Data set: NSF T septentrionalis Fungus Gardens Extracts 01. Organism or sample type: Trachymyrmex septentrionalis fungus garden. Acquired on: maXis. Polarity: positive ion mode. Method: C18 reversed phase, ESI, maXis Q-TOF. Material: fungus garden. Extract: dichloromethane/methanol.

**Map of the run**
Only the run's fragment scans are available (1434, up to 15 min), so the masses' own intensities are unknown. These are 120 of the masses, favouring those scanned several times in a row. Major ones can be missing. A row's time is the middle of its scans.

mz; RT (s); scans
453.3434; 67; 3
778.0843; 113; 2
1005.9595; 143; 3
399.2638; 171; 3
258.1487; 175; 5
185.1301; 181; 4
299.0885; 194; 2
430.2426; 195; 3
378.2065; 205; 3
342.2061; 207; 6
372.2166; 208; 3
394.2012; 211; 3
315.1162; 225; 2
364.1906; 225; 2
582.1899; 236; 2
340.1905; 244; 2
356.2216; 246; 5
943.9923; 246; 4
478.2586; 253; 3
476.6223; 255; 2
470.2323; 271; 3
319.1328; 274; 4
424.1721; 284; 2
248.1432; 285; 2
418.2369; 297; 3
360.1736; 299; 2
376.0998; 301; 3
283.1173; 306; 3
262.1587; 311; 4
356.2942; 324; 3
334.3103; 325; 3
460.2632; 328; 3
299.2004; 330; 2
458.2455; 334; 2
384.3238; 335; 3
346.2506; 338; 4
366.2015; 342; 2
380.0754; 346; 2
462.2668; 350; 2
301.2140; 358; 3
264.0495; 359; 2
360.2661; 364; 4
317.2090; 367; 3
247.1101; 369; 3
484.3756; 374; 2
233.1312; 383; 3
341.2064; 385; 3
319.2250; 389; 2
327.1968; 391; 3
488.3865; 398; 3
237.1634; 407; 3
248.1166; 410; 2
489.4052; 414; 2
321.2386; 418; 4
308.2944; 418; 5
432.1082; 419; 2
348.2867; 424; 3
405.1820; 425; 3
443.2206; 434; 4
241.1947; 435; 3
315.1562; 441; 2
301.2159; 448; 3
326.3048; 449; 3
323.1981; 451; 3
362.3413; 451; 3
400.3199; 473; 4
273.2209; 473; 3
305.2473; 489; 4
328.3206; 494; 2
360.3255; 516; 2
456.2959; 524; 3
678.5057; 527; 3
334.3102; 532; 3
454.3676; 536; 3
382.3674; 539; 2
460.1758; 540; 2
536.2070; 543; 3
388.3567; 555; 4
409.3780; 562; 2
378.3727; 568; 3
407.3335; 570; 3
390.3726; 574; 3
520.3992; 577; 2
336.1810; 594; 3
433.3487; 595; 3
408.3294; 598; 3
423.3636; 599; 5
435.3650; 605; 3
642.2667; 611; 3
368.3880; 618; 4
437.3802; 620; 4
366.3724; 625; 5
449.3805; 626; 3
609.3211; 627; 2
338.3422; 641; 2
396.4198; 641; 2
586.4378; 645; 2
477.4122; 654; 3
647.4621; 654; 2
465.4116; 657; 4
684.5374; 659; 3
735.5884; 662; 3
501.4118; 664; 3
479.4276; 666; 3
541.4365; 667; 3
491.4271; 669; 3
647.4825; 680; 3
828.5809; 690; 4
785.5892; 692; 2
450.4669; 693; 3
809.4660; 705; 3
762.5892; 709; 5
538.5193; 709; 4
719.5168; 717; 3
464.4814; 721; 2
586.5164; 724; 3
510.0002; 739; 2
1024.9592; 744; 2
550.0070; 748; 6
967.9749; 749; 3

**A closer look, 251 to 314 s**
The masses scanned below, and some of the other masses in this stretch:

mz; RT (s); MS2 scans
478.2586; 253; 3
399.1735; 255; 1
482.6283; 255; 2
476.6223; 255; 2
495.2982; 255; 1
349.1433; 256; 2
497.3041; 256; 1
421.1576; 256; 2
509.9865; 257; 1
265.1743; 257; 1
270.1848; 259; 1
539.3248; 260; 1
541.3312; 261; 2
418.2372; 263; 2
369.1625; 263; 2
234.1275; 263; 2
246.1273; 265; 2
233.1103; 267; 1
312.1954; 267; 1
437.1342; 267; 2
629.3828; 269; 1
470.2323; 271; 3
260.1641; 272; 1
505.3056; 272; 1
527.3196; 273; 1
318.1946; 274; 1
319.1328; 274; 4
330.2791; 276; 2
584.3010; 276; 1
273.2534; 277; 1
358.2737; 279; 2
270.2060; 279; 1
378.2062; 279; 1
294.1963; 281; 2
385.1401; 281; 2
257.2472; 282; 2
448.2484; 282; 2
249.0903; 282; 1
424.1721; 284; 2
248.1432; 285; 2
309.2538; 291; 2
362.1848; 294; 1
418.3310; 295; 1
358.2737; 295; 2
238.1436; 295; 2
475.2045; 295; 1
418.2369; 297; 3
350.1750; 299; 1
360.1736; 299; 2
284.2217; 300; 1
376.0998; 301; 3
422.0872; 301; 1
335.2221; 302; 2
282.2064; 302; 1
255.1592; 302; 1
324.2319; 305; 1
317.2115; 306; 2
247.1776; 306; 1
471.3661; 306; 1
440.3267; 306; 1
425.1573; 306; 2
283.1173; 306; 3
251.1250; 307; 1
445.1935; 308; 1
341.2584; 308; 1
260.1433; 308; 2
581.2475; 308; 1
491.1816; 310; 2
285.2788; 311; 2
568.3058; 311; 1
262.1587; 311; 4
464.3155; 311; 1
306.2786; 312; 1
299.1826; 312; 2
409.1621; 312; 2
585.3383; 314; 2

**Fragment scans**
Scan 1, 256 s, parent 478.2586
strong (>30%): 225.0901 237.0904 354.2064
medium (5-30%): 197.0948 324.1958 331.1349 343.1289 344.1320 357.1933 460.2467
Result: Ion formula probably C29H36NO5+. (p = 0.59).
Assigned peaks: 225.0901: C15H13O2+; 237.0904: C16H13O2+; 324.1958: C21H26NO2+; 354.2064: C22H28NO3+; 357.1933: C21H27NO4+•; 460.2467: C29H34NO4+ loss of H2O

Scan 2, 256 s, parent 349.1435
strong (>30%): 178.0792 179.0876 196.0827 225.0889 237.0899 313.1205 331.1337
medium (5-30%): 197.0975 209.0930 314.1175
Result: Ion formula probably C22H21O4+. Some main peaks are unassigned, so the spectrum may be mixed.

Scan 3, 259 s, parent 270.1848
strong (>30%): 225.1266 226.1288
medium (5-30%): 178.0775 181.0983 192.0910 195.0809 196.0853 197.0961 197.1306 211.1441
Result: Ion formula C18H24NO+; adduct and structure open. (p = 0.95).
Assigned peaks: 197.0961: C14H13O+ loss of C4H11N; 225.1266: C16H17O+ loss of C2H7N

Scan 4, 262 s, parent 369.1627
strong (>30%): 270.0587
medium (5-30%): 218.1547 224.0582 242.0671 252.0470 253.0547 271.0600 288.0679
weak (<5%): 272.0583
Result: Ion formula probably C21H25N2O2S+. (p = 0.69).
Assigned peaks: 218.1547: C14H20NO+; 252.0470: C15H10NOS+; 270.0587: C15H12NO2S+ loss of C6H13N

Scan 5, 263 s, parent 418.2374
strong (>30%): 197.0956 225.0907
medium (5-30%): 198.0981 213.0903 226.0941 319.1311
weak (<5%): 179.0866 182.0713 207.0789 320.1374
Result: Ion formula probably C27H32NO3+. (p = 0.84).
Assigned peaks: 197.0956: C14H13O+; 213.0903: C14H13O2+; 225.0907: C15H13O2+; 319.1311: C21H19O3+ loss of C6H13N

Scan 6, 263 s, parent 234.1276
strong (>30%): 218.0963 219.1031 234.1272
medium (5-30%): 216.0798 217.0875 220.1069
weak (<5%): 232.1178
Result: Ion formula probably C17H16N+. The call may need more than this one scan. (p = 0.84).
Assigned peaks: 218.0963: C16H12N+ loss of CH4; 219.1031: C16H13N+•; 234.1272: precursor

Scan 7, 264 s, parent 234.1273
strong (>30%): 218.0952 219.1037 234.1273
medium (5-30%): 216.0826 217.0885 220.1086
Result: Ion formula C17H16N+; adduct and structure open. (p = 0.99).
Assigned peaks: 218.0952: C16H12N+ loss of CH4; 219.1037: C16H13N+•; 234.1273: precursor

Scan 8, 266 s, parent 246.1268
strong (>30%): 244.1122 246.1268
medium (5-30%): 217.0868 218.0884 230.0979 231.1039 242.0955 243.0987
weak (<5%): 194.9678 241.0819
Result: Ion formula probably C18H16N+. This scan alone may not settle the call.

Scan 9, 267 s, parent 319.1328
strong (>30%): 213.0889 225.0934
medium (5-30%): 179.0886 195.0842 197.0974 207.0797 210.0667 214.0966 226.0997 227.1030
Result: Ion formula probably C21H19O3+. Some main peaks are unassigned, so the spectrum may be mixed.

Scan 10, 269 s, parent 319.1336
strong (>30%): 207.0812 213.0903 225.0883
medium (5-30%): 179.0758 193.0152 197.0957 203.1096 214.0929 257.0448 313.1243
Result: Ion formula probably C21H19O3+. This scan alone may not settle the call. Some main peaks are unassigned, so the spectrum may be mixed.

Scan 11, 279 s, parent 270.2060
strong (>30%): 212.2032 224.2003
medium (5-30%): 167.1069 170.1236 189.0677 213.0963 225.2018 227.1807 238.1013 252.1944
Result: Likely formula C15H27NO3 ([M+H]+, ion C15H28NO3+). Some main peaks are unassigned, so the spectrum may be mixed.

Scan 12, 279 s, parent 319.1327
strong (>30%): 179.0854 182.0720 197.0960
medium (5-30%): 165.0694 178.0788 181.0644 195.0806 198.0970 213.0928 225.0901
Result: Likely formula C21H18O3 ([M+H]+, ion C21H19O3+). (p = 0.86).
Assigned peaks: 165.0694: C13H9+; 179.0854: C14H11+; 181.0644: C13H9O+; 182.0720: C13H10O+•; 195.0806: C14H11O+; 197.0960: C14H13O+; 225.0901: C15H13O2+ loss of C6H6O
Structure candidates for C21H18O3 [M+H]+, most likely first: [4-[1-(4-hydroxyphenyl)-1-phenylethyl]phenyl] formate, CC(c1ccccc1)(c1ccc(O)cc1)c1ccc(OC=O)cc1 (11%); not listed (89%)

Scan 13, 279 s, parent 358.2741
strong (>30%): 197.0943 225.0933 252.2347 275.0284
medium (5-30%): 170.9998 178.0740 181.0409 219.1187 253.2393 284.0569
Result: Ion formula probably C23H36NO2+. This scan alone may not settle the call. Some main peaks are unassigned, so the spectrum may be mixed.

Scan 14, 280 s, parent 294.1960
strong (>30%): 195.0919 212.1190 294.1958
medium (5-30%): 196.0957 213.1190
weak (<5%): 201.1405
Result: Ion formula C19H24N3+; adduct and structure open. (p = 0.97).
Assigned peaks: 195.0919: C13H11N2+ loss of C6H13N; 212.1190: C13H14N3+ loss of C6H10; 294.1958: precursor
Structure candidates for C19H23N3 [M+H]+, most likely first: 2-cyclohexyl-1,3-diphenylguanidine, c1ccc(NC(=NC2CCCCC2)Nc2ccccc2)cc1 (12%); not listed (88%)

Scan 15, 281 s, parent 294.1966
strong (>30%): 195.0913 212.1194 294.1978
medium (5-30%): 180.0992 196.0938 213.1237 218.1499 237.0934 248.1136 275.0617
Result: Ion formula C19H24N3+; adduct and structure open. This scan alone may not settle the call.

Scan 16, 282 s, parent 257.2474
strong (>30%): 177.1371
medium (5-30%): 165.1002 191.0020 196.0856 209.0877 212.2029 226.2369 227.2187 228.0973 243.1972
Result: Ion formula probably C16H33O2+. Some main peaks are unassigned, so the spectrum may be mixed.

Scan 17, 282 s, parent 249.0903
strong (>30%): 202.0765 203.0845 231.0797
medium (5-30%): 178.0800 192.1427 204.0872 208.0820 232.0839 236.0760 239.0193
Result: Likely formula C17H12O2 ([M+H]+, ion C17H13O2+).

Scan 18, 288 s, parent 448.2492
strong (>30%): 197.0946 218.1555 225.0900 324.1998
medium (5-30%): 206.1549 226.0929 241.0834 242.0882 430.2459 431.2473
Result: Ion formula probably C28H34NO4+. This scan alone may not settle the call.

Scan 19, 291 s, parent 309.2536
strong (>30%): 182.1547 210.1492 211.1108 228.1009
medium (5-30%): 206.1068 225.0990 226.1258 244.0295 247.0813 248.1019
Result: Ion formula probably C18H33N2O2+. Some main peaks are unassigned, so the spectrum may be mixed.

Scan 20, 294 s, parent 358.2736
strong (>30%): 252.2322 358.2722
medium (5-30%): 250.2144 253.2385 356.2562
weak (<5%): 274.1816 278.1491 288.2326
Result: Ion formula probably C23H36NO2+. (p = 0.85). Class: Phenol ethers.
Assigned peaks: 252.2322: C16H30NO+; 358.2722: precursor

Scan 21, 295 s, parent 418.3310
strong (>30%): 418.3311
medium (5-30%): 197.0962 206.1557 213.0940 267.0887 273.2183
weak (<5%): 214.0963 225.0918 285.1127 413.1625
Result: Ion formula probably C26H44NO3+.

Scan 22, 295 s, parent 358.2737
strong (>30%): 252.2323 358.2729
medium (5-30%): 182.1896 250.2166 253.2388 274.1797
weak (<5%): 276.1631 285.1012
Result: Ion formula probably C23H36NO2+. (p = 0.89).
Assigned peaks: 182.1896: C12H24N+; 250.2166: C16H28NO+; 252.2323: C16H30NO+; 274.1797: C17H24NO2+ loss of C6H12; 358.2729: precursor

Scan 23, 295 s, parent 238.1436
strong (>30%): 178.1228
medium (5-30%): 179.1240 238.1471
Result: Likely formula C13H19NO3 ([M+H]+, ion C13H20NO3+). (p = 0.73).
Assigned peaks: 178.1228: C11H16NO+ loss of C2H4O2

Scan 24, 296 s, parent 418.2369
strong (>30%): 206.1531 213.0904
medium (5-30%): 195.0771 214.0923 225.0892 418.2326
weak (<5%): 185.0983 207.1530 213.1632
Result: Likely formula C27H31NO3 ([M+H]+, ion C27H32NO3+). This scan alone may not settle the call. (p = 0.74).
Assigned peaks: 206.1531: C13H20NO+; 213.0904: C14H13O2+; 418.2326: precursor
Structure candidates for C27H31NO3 [M+H]+, most likely first: COCc1ccc(C(Cc2ccncc2)c2ccc(OC)c(OC3CCCC3)c2)cc1 (21%); not listed (79%)

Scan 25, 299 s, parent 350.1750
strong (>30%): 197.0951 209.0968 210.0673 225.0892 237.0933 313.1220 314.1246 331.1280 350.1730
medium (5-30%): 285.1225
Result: Ion formula probably C22H24NO3+. Some main peaks are unassigned, so the spectrum may be mixed.

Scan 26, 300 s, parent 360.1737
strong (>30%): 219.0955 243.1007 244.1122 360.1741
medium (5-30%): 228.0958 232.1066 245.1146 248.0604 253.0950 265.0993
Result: Tentative formulas, best first: C19H26N3O2S+, score 0.88. If right, neutral C19H25N3O2S, [M+H]+. Assuming C19H26N3O2S+: fragment formulas: 265.0993 C13H17N2O2S+, 219.0955 C12H15N2S+.

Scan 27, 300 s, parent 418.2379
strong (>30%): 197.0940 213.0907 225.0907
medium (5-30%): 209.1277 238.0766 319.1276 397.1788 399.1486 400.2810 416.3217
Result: Ion formula probably C27H32NO3+.

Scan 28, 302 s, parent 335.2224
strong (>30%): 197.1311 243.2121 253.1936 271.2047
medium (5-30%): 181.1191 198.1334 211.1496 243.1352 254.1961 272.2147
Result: Ion formula probably C20H31O4+.

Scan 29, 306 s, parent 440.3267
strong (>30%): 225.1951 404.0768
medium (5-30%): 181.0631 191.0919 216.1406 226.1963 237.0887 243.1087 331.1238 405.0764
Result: Ion formula probably C27H42N3O2+. Some main peaks are unassigned, so the spectrum may be mixed.

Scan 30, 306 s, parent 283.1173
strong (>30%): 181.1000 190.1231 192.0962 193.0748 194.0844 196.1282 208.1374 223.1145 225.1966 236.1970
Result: No annotation.

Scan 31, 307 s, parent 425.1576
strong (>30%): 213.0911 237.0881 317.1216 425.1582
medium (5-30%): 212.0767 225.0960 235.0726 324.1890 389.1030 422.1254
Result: Ion formula probably C22H26NaO7+. This scan alone may not settle the call.

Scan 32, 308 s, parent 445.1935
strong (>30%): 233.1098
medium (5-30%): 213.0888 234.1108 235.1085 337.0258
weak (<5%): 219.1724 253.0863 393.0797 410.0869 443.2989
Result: Tentative formulas, best first: C21H30N2NaO7+, score 0.11.

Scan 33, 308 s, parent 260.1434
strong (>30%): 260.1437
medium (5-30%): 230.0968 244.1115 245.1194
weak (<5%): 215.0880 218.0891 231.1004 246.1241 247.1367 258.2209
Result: Tentative formulas, best first: C19H18N+, score 0.92. If right, neutral C19H17N, [M+H]+. Assuming C19H18N+: fragment formulas: 244.1115 C18H14N+, 230.0968 C17H12N+.

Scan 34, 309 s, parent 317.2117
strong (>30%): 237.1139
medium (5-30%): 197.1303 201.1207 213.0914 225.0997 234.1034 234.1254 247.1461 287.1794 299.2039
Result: Ion formula probably C20H29O3+. This scan alone may not settle the call. Some main peaks are unassigned, so the spectrum may be mixed.

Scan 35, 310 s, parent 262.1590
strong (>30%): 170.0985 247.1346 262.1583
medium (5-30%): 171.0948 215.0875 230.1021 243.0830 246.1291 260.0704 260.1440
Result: Ion formula probably C19H20N+.

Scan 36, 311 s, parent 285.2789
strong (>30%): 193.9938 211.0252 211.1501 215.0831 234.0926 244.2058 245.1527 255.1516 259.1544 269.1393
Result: Ion formula probably C18H37O2+.

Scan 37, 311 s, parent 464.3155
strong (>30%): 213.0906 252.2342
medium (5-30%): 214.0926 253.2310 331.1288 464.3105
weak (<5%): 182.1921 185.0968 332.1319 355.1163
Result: Ion formula probably C30H42NO3+. (p = 0.54).
Assigned peaks: 213.0906: C14H13O2+; 464.3105: precursor

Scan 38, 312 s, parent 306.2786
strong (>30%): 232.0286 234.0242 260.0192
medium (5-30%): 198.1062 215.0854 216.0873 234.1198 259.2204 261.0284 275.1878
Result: Ion formula probably C20H36NO+. Some main peaks are unassigned, so the spectrum may be mixed.

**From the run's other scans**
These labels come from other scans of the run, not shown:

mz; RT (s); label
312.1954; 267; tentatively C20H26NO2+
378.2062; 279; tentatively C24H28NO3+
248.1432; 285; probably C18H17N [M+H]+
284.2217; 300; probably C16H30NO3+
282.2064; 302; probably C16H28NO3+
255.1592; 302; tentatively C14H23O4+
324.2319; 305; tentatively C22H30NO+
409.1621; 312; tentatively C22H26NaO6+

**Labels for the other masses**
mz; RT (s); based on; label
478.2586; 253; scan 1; tentatively C29H36NO5+
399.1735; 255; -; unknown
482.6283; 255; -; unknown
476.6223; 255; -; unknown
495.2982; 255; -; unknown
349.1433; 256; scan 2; tentatively C22H21O4+ (the spectrum may be mixed)
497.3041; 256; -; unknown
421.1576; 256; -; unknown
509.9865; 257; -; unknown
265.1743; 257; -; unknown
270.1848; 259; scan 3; C18H24NO+
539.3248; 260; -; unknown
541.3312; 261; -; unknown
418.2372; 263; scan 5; tentatively C27H32NO3+
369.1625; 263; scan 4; tentatively C21H25N2O2S+
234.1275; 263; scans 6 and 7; tentatively C17H16N+
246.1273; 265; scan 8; tentatively C18H16N+
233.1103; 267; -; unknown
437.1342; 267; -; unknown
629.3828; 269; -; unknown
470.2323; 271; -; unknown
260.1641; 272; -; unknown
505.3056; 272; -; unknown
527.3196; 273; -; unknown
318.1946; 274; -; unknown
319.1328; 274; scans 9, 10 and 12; probably C21H18O3 [M+H]+
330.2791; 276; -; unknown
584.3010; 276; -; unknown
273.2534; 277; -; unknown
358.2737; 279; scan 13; tentatively C23H36NO2+ (the spectrum may be mixed)
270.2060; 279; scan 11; probably C15H27NO3 [M+H]+ (the spectrum may be mixed)
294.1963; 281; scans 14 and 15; C19H24N3+
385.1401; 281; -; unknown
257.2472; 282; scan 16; tentatively C16H33O2+ (the spectrum may be mixed)
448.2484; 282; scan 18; tentatively C28H34NO4+
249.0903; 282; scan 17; probably C17H12O2 [M+H]+
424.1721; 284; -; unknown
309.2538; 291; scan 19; tentatively C18H33N2O2+ (the spectrum may be mixed)
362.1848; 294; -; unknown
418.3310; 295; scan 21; tentatively C26H44NO3+
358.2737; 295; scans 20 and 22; tentatively C23H36NO2+
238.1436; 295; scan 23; probably C13H19NO3 [M+H]+
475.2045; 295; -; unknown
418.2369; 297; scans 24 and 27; probably C27H31NO3 [M+H]+
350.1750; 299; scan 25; tentatively C22H24NO3+ (the spectrum may be mixed)
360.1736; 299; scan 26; unknown
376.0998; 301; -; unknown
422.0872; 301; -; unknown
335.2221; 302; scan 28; tentatively C20H31O4+
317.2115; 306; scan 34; tentatively C20H29O3+ (the spectrum may be mixed)
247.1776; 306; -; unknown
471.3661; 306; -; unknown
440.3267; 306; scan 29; tentatively C27H42N3O2+ (the spectrum may be mixed)
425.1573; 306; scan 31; tentatively C22H26NaO7+
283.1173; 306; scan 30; unknown
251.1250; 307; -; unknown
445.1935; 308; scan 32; unknown
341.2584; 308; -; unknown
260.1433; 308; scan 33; unknown
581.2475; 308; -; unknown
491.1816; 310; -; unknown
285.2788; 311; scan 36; tentatively C18H37O2+
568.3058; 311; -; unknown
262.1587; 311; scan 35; tentatively C19H20N+
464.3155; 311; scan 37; tentatively C30H42NO3+
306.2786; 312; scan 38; tentatively C20H36NO+ (the spectrum may be mixed)
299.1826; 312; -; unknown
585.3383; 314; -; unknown